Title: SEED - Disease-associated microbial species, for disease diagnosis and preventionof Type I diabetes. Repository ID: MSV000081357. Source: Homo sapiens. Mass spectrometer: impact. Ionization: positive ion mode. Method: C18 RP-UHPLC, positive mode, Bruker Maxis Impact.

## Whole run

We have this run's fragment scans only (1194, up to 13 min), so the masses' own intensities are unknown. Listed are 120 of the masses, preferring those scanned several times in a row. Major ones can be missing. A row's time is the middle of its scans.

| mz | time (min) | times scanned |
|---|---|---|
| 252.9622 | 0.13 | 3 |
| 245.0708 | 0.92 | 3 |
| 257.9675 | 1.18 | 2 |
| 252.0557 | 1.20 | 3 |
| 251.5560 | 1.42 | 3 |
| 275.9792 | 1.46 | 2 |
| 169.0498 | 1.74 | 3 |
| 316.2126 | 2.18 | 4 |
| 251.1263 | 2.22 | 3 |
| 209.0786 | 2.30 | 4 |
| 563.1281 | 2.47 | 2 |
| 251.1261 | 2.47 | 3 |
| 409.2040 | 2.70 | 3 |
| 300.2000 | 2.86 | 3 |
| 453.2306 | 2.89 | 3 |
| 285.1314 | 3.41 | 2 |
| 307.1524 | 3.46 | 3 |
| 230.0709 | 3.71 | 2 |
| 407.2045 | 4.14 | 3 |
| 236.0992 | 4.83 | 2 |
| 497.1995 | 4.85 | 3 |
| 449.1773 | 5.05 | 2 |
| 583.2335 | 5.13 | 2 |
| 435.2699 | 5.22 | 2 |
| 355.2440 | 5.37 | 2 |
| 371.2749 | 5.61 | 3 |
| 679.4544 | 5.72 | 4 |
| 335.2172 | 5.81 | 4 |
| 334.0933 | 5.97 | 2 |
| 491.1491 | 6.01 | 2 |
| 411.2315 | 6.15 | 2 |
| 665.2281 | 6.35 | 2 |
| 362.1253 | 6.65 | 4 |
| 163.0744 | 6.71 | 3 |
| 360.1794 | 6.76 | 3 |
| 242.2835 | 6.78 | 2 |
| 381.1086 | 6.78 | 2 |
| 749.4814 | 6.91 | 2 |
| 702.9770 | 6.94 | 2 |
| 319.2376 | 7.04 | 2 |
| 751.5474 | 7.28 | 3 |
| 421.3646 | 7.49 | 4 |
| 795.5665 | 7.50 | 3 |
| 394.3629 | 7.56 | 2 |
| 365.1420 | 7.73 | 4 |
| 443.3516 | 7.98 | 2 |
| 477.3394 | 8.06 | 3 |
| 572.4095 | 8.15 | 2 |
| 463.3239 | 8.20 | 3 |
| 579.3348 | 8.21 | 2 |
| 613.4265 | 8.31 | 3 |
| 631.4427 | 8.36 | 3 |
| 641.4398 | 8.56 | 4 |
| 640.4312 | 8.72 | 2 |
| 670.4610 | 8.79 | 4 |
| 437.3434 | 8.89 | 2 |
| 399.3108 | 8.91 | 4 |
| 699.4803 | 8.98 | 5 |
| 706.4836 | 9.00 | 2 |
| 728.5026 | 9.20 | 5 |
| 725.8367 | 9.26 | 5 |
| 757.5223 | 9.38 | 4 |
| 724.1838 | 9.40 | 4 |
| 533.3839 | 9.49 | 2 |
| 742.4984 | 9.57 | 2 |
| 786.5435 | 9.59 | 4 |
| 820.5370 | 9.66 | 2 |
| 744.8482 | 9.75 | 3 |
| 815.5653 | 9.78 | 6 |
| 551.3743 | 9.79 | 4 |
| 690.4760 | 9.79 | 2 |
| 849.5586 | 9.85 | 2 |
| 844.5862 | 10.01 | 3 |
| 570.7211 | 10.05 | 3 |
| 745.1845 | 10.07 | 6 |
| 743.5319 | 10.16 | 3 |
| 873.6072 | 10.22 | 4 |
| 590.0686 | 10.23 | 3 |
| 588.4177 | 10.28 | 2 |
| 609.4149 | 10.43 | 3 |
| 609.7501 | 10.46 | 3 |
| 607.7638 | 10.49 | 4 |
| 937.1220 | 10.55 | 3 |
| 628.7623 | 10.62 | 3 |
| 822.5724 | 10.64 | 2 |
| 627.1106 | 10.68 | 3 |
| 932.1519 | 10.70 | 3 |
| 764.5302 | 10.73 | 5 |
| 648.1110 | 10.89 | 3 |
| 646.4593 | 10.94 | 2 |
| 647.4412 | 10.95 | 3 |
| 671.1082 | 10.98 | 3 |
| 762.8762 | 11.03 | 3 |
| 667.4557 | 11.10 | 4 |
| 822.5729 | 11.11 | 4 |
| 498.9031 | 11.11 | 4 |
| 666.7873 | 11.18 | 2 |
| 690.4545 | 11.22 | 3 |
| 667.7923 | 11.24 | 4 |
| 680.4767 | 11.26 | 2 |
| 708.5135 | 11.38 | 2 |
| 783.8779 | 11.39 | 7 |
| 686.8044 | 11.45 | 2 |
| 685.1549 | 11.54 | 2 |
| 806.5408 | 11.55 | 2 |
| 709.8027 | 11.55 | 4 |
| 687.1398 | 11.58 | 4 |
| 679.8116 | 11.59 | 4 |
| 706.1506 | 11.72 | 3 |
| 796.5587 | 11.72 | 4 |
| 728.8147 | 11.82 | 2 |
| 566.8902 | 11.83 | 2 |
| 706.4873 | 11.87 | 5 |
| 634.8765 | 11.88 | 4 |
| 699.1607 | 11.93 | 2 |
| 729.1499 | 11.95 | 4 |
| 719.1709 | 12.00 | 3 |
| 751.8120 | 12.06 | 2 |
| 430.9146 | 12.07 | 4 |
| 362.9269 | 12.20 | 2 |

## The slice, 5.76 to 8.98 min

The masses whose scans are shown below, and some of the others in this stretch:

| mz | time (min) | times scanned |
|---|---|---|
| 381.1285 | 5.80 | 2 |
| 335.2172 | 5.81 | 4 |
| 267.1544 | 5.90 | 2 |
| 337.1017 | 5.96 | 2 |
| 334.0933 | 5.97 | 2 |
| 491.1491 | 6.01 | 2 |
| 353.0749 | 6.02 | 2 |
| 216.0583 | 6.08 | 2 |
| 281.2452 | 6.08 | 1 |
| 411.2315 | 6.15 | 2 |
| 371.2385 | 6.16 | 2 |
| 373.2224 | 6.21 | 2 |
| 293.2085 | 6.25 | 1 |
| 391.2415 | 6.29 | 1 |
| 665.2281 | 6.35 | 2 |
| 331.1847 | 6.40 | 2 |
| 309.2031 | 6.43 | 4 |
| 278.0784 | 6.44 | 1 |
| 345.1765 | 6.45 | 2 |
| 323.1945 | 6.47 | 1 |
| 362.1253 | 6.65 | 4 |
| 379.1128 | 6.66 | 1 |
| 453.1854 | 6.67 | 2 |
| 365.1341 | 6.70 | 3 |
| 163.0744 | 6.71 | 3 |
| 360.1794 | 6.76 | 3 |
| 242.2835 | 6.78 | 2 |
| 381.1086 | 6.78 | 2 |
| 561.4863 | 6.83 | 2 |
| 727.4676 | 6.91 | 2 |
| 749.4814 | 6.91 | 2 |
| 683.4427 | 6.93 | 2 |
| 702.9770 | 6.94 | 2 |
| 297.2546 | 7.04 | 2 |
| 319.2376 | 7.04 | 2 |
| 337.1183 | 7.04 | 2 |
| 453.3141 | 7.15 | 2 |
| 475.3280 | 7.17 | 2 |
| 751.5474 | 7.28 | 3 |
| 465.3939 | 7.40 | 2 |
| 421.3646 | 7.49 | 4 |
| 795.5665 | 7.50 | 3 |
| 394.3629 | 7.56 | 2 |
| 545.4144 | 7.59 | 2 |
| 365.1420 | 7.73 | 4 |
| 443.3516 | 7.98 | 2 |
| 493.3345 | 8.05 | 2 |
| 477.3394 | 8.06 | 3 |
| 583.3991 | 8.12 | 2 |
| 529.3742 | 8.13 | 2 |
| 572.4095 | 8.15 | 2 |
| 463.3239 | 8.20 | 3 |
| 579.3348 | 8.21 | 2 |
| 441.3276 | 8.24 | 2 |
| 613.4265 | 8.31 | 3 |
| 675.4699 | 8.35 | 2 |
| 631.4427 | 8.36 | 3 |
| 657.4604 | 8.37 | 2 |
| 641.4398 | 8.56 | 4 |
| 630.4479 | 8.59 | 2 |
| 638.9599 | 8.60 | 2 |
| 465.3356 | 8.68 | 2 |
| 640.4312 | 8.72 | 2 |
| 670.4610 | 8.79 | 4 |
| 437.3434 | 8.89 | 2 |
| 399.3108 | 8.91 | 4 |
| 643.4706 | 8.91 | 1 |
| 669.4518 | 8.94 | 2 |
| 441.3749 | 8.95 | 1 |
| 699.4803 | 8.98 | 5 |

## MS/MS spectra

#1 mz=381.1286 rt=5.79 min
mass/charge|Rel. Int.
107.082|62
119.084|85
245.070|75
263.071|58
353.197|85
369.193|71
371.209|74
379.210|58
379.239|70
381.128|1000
Best ion formula, uncertain: C17H21N2O8+. The call may need more than this one scan.
Assigned peaks: 107.082 C3H11N2O2+; 119.084 C9H11+; 245.070 C16H9N2O+; 381.128 precursor

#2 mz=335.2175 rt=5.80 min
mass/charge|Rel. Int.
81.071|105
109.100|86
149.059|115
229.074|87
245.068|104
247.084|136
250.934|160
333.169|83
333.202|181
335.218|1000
Best ion formula, uncertain: C18H32NaO4+. This ion alone may not settle the call.

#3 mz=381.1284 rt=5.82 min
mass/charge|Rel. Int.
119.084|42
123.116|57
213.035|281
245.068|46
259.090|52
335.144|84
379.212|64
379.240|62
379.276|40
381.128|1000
Formula candidates: C17H21N2O8+, score 0.12.

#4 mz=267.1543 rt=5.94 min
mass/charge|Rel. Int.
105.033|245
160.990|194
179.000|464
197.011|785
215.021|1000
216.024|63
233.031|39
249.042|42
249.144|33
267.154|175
The ion is C13H24NaO4+. A better scan would help confirm this. Much of the strong signal is not assigned to this ion.

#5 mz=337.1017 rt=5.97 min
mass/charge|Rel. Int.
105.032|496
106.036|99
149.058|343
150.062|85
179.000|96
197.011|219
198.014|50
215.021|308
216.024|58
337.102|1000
[M+Na]+ of C18H18O5, probably Diethylene glycol dibenzoate, O=C(OCCOCCOC(=O)c1ccccc1)c1ccccc1. A better scan would help confirm this.
Assigned peaks: 149.058 C7H10NaO2+; 337.102 precursor
Structure candidates for C18H18O5 [M+Na]+, most likely first: Diethylene glycol dibenzoate, O=C(OCCOCCOC(=O)c1ccccc1)c1ccccc1, p=0.82; none of these, p=0.18

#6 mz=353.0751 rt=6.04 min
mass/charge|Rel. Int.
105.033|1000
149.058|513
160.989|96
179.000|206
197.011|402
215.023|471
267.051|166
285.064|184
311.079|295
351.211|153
Formula candidates: C11H18N2O9P+, score 0.14.

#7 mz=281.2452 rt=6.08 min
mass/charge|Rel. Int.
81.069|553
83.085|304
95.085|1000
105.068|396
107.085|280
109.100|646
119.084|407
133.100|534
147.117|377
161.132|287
Best ion formula, uncertain: C18H33O2+. A better scan would help confirm this.
Assigned peaks: 81.069 C6H9+; 83.085 C6H11+; 95.085 C7H11+; 105.068 C8H9+; 107.085 C8H11+; 109.100 C8H13+; 119.084 C9H11+; 133.100 C10H13+; 147.117 C11H15+

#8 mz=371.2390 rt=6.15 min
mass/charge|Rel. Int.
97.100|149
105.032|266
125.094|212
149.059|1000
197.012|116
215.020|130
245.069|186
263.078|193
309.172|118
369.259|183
By mass alone: 97.100 C7H13+.

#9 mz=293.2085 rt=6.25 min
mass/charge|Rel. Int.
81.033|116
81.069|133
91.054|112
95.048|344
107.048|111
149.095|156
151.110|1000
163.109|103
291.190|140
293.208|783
The ion is C18H29O3+.
Assigned peaks: 81.033 C5H5O+; 81.069 C6H9+; 91.054 C7H7+; 95.048 C6H7O+; 107.048 C7H7O+; 149.095 C10H13O+; 151.110 C10H15O+; 293.208 precursor

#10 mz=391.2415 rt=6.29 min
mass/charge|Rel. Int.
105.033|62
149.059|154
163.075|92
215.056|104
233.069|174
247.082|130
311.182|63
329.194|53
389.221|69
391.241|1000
Best ion formula, uncertain: C21H36NaO5+. This ion alone may not settle the call.

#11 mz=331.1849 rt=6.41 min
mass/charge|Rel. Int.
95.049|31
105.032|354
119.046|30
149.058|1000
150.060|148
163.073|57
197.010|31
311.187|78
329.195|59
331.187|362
Best ion formula, uncertain: C18H28NaO4+. This ion alone may not settle the call.
Assigned peaks: 163.073 C8H12NaO2+; 331.187 precursor

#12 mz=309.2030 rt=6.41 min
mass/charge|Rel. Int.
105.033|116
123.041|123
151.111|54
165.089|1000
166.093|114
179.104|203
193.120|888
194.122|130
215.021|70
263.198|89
Best ion formula, uncertain: C18H29O4+. A better scan would help confirm this.
Assigned peaks: 105.033 C7H5O+; 151.111 C10H15O+; 165.089 C10H13O2+; 193.120 C12H17O2+

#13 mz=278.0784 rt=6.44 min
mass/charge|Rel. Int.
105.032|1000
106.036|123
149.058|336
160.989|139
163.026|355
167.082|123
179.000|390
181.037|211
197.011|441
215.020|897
Formula candidates: C12H12N3O5+, score 0.23.

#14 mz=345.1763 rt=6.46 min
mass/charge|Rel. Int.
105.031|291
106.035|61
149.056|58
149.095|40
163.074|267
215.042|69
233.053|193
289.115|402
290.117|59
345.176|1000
Best ion formula, uncertain: C15H31NaO5P+. A better scan would help confirm this.
Assigned peaks: 215.042 C7H13NaO4P+; 233.053 C7H15NaO5P+; 289.115 C11H23NaO5P+ (C4H8 lost)
Structure candidates for C15H31O5P [M+Na]+, most likely first: butyl 3-dibutoxyphosphorylpropanoate, CCCCOC(=O)CCP(=O)(OCCCC)OCCCC, p=0.29; butyl 2-dibutoxyphosphorylpropanoate, CCCCOC(=O)C(C)P(=O)(OCCCC)OCCCC, p=0.04; none of these, p=0.67

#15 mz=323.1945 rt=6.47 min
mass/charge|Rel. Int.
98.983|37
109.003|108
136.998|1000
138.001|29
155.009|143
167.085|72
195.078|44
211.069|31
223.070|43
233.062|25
Best ion formula, uncertain: C15H32O5P+. A better scan would help confirm this.
Assigned peaks: 109.003 C2H6O3P+; 136.998 C3H6O4P+; 195.078 C7H16O4P+
Structure candidates for C15H31O5P [M+H]+, most likely first: butyl 3-dibutoxyphosphorylpropanoate, CCCCOC(=O)CCP(=O)(OCCCC)OCCCC, p=0.22; butyl 2-dibutoxyphosphorylpropanoate, CCCCOC(=O)C(C)P(=O)(OCCCC)OCCCC, p=0.04; none of these, p=0.74

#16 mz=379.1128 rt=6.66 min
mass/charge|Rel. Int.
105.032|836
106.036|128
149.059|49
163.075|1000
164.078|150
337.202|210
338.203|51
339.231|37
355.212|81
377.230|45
Likely formula C20H20O6 ([M+Na]+, ion C20H20NaO6+). Class: Benzene and substituted derivatives. A better scan would help confirm this.

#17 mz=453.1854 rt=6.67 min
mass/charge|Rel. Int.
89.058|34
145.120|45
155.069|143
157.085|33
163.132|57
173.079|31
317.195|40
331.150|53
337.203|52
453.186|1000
Best ion formula, uncertain: C24H30NaO7+. A better scan would help confirm this.
Assigned peaks: 163.132 C8H19O3+; 331.150 C17H24NaO5+; 453.186 precursor
Structure candidates for C24H30O7 [M+Na]+, most likely first: CC(COCCOCCOCC(C)OC(=O)c1ccccc1)OC(=O)c1ccccc1, p=0.16; none of these, p=0.84

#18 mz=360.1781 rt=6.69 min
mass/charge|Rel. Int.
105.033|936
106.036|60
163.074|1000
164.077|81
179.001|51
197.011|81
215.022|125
[M+NH4]+ of C20H22O5; best candidate, uncertain: Di(propylene glycol) dibenzoate, CC(COCC(C)OC(=O)c1ccccc1)OC(=O)c1ccccc1. Class: Benzene and substituted derivatives.
Assigned peaks: 105.033 C7H5O+; 163.074 C10H11O2+
Structure candidates for C20H22O5 [M+NH4]+, most likely first: Di(propylene glycol) dibenzoate, CC(COCC(C)OC(=O)c1ccccc1)OC(=O)c1ccccc1, p=0.62; 2-(2-benzoyloxypropoxy)propyl benzoate, CC(COC(=O)c1ccccc1)OCC(C)OC(=O)c1ccccc1, p=0.14; 2-(1-benzoyloxypropan-2-yloxy)propyl benzoate, CC(COC(=O)c1ccccc1)OC(C)COC(=O)c1ccccc1, p=0.06; 3-(3-benzoyloxypropoxy)propyl benzoate, O=C(OCCCOCCCOC(=O)c1ccccc1)c1ccccc1, p=0.04; none of these, p=0.14

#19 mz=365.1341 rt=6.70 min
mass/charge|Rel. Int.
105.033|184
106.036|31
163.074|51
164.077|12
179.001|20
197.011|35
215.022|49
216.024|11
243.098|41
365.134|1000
[M+Na]+ of C20H22O5; best candidate, uncertain: Di(propylene glycol) dibenzoate, CC(COCC(C)OC(=O)c1ccccc1)OC(=O)c1ccccc1. Class: Benzene and substituted derivatives.
Assigned peaks: 243.098 C13H16NaO3+; 365.134 precursor
Structure candidates for C20H22O5 [M+Na]+, most likely first: Di(propylene glycol) dibenzoate, CC(COCC(C)OC(=O)c1ccccc1)OC(=O)c1ccccc1, p=0.55; 2-(2-benzoyloxypropoxy)propyl benzoate, CC(COC(=O)c1ccccc1)OCC(C)OC(=O)c1ccccc1, p=0.16; 2-(1-benzoyloxypropan-2-yloxy)propyl benzoate, CC(COC(=O)c1ccccc1)OC(C)COC(=O)c1ccccc1, p=0.07; none of these, p=0.22

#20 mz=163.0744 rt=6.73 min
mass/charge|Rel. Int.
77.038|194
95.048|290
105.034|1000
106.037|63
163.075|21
Best ion formula, uncertain: C10H11O2+. A better scan would help confirm this.
Assigned peaks: 77.038 C6H5+ (C4H6O2 lost); 95.048 C6H7O+ (C4H4O lost); 105.034 C7H5O+ (C3H6O lost); 163.075 precursor
Structure candidates, most likely first: Allyl benzoate, C=CCOC(=O)c1ccccc1 as [M+H]+, p=0.30; Benzoylacetone, CC(=O)CC(=O)c1ccccc1 as [M+H]+, p=0.09; 3-hydroxypropyl benzoate, O=C(OCCCO)c1ccccc1 as [M+H-H2O]+, p=0.05; none of these, p=0.56

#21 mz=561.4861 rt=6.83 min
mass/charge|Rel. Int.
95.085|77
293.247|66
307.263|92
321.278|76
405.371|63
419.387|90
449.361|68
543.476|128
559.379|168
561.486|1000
The ion is C36H65O4+. Class: Fatty Acyls.
Assigned peaks: 95.085 C7H11+; 293.247 C19H33O2+; 307.263 C20H35O2+; 321.278 C21H37O2+; 405.371 C27H49O2+; 419.387 C28H51O2+; 449.361 C28H49O4+; 543.476 C36H63O3+ (H2O lost); 561.486 precursor

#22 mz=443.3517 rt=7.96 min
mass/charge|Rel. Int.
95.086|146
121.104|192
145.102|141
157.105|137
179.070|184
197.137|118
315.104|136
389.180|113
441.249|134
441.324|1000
Best ion formula, uncertain: C29H47O3+.

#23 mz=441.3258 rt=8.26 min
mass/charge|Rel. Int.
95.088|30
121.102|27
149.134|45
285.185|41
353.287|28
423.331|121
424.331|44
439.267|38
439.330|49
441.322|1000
By mass alone: 149.134 C11H17+, 121.102 C9H13+.

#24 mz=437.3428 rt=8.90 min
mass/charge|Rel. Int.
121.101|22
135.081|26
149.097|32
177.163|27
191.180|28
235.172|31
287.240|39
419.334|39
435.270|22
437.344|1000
The ion is C30H45O2+. Class: Prenol lipids.
Assigned peaks: 121.101 C9H13+; 135.081 C9H11O+; 149.097 C10H13O+; 177.163 C13H21+; 191.180 C14H23+; 235.172 C15H23O2+; 287.240 C20H31O+; 419.334 C30H43O+ (H2O lost); 437.344 precursor
Structure candidates for C30H44O2 [M+H]+, most likely first: CC1CCC2(C)CCC3(C)C(=CC(=O)C4C5(C)C=CC(=O)C(C)(C)C5CCC43C)C2C1C (in silico), p=0.12; CC1(C)CCC2(C)CCC3(C)C(=CC(=O)C4C5(C)C=CC(=O)C(C)(C)C5CCC43C)C2C1 (in silico), p=0.09; none of these, p=0.79

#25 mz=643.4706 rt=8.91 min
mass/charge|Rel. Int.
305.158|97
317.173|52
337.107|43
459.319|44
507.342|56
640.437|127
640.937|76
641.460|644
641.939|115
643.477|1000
Formula candidates: C36H68O7P+, score 0.19.

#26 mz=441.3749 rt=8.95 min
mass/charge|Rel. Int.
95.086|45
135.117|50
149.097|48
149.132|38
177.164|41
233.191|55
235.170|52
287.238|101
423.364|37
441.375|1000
Level 3: C30H48O2 | [M+H]+ | 11-oxo-alpha-amyrin or isomer | C1=C2C3C(C)C(C)CCC3(C)CCC2(C)C2(C)CCC3C(C)(C)C(O)CCC3(C)C2C1=O. (Prenol lipids).
Assigned peaks: 95.086 C7H11+; 135.117 C10H15+; 149.097 C10H13O+; 149.132 C11H17+; 177.164 C13H21+; 233.191 C16H25O+; 235.170 C15H23O2+; 287.238 C20H31O+; 423.364 C30H47O+ (H2O lost); 441.375 precursor

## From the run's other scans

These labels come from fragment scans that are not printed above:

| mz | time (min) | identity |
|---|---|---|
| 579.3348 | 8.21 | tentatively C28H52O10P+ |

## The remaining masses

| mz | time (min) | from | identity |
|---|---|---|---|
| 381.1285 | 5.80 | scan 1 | tentatively C17H21N2O8+ |
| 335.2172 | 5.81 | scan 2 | tentatively C18H32NaO4+ |
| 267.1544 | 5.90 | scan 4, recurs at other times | probably C13H24NaO4+ (the spectrum may be mixed) (perhaps background, or a peak's tail) |
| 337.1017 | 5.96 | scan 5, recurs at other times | likely Diethylene glycol dibenzoate, C18H18O5 [M+Na]+, usually a lab contaminant (perhaps background, or a peak's tail) |
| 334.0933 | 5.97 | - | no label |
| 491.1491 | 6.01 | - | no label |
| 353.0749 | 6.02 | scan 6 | no label |
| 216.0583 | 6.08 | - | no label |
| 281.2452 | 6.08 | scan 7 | tentatively C18H33O2+ |
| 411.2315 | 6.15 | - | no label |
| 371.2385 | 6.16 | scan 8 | no label |
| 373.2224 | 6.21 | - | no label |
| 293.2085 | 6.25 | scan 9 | C18H29O3+ |
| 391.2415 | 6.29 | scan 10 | tentatively C21H36NaO5+ |
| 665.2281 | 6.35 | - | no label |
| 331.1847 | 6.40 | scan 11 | tentatively C18H28NaO4+ |
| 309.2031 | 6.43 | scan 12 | tentatively C18H29O4+ |
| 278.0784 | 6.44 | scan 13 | no label |
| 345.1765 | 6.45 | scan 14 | tentatively C15H31NaO5P+ |
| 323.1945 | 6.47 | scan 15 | tentatively C15H32O5P+ |
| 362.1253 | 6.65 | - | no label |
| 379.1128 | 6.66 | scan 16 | probably C20H20O6 [M+Na]+ |
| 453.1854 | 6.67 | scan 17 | tentatively C24H30NaO7+ |
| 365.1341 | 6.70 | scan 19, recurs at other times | tentatively Di(propylene glycol) dibenzoate, C20H22O5 [M+Na]+, usually a lab contaminant (perhaps background, or a peak's tail) |
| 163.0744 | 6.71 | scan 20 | tentatively C10H11O2+ |
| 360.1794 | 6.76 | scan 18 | tentatively Di(propylene glycol) dibenzoate, C20H22O5 [M+NH4]+, usually a lab contaminant |
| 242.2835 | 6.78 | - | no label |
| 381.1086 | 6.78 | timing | probably [M+K]+ of the molecule that gives 360.1794 (tentatively Di(propylene glycol) dibenzoate), usually a lab contaminant |
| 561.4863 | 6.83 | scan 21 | C36H65O4+ |
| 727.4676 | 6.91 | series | probably an ethoxylated polymer, one of a series 44.026 Da apart in neutral mass |
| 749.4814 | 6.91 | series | probably an ethoxylated polymer, one of a series 44.026 Da apart in neutral mass |
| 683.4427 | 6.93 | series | probably an ethoxylated polymer, one of a series 44.026 Da apart in neutral mass |
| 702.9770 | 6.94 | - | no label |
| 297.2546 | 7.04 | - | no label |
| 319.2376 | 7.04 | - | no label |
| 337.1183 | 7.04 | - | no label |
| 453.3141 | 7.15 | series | probably an ethoxylated polymer, one of a series 44.026 Da apart in neutral mass |
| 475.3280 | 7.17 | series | probably an ethoxylated polymer, one of a series 44.026 Da apart in neutral mass |
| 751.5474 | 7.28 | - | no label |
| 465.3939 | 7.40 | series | probably an ethoxylated polymer, one of a series 44.026 Da apart in neutral mass |
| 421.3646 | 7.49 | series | probably an ethoxylated polymer, one of a series 44.026 Da apart in neutral mass |
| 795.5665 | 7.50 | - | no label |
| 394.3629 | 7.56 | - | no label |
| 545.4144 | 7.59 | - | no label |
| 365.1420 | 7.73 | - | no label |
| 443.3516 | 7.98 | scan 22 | tentatively C29H47O3+ |
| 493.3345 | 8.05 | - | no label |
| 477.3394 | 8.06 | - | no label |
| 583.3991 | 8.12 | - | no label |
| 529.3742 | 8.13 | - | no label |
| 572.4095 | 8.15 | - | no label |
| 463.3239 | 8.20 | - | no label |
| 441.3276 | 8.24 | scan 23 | no label |
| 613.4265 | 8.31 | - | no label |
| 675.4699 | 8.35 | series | probably an ethoxylated polymer, one of a series 44.026 Da apart in neutral mass |
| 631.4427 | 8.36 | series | probably an ethoxylated polymer, one of a series 44.026 Da apart in neutral mass |
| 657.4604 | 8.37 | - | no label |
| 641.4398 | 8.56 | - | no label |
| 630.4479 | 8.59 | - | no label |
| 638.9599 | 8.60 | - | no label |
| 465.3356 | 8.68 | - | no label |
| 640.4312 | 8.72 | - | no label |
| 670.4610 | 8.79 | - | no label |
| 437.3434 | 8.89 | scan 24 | C30H45O2+ |
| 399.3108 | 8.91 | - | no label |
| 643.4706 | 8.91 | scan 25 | no label |
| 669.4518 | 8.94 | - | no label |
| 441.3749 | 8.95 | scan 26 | tentatively 11-oxo-alpha-amyrin or an isomer, C30H48O2 [M+H]+ |
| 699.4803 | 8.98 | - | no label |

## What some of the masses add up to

- At 6.76 min, 2 masses probably come from one molecule, tentatively Di(propylene glycol) dibenzoate (C20H22O5), usually a lab contaminant: 360.1794 [M+NH4]+ and 381.1086 [M+K]+.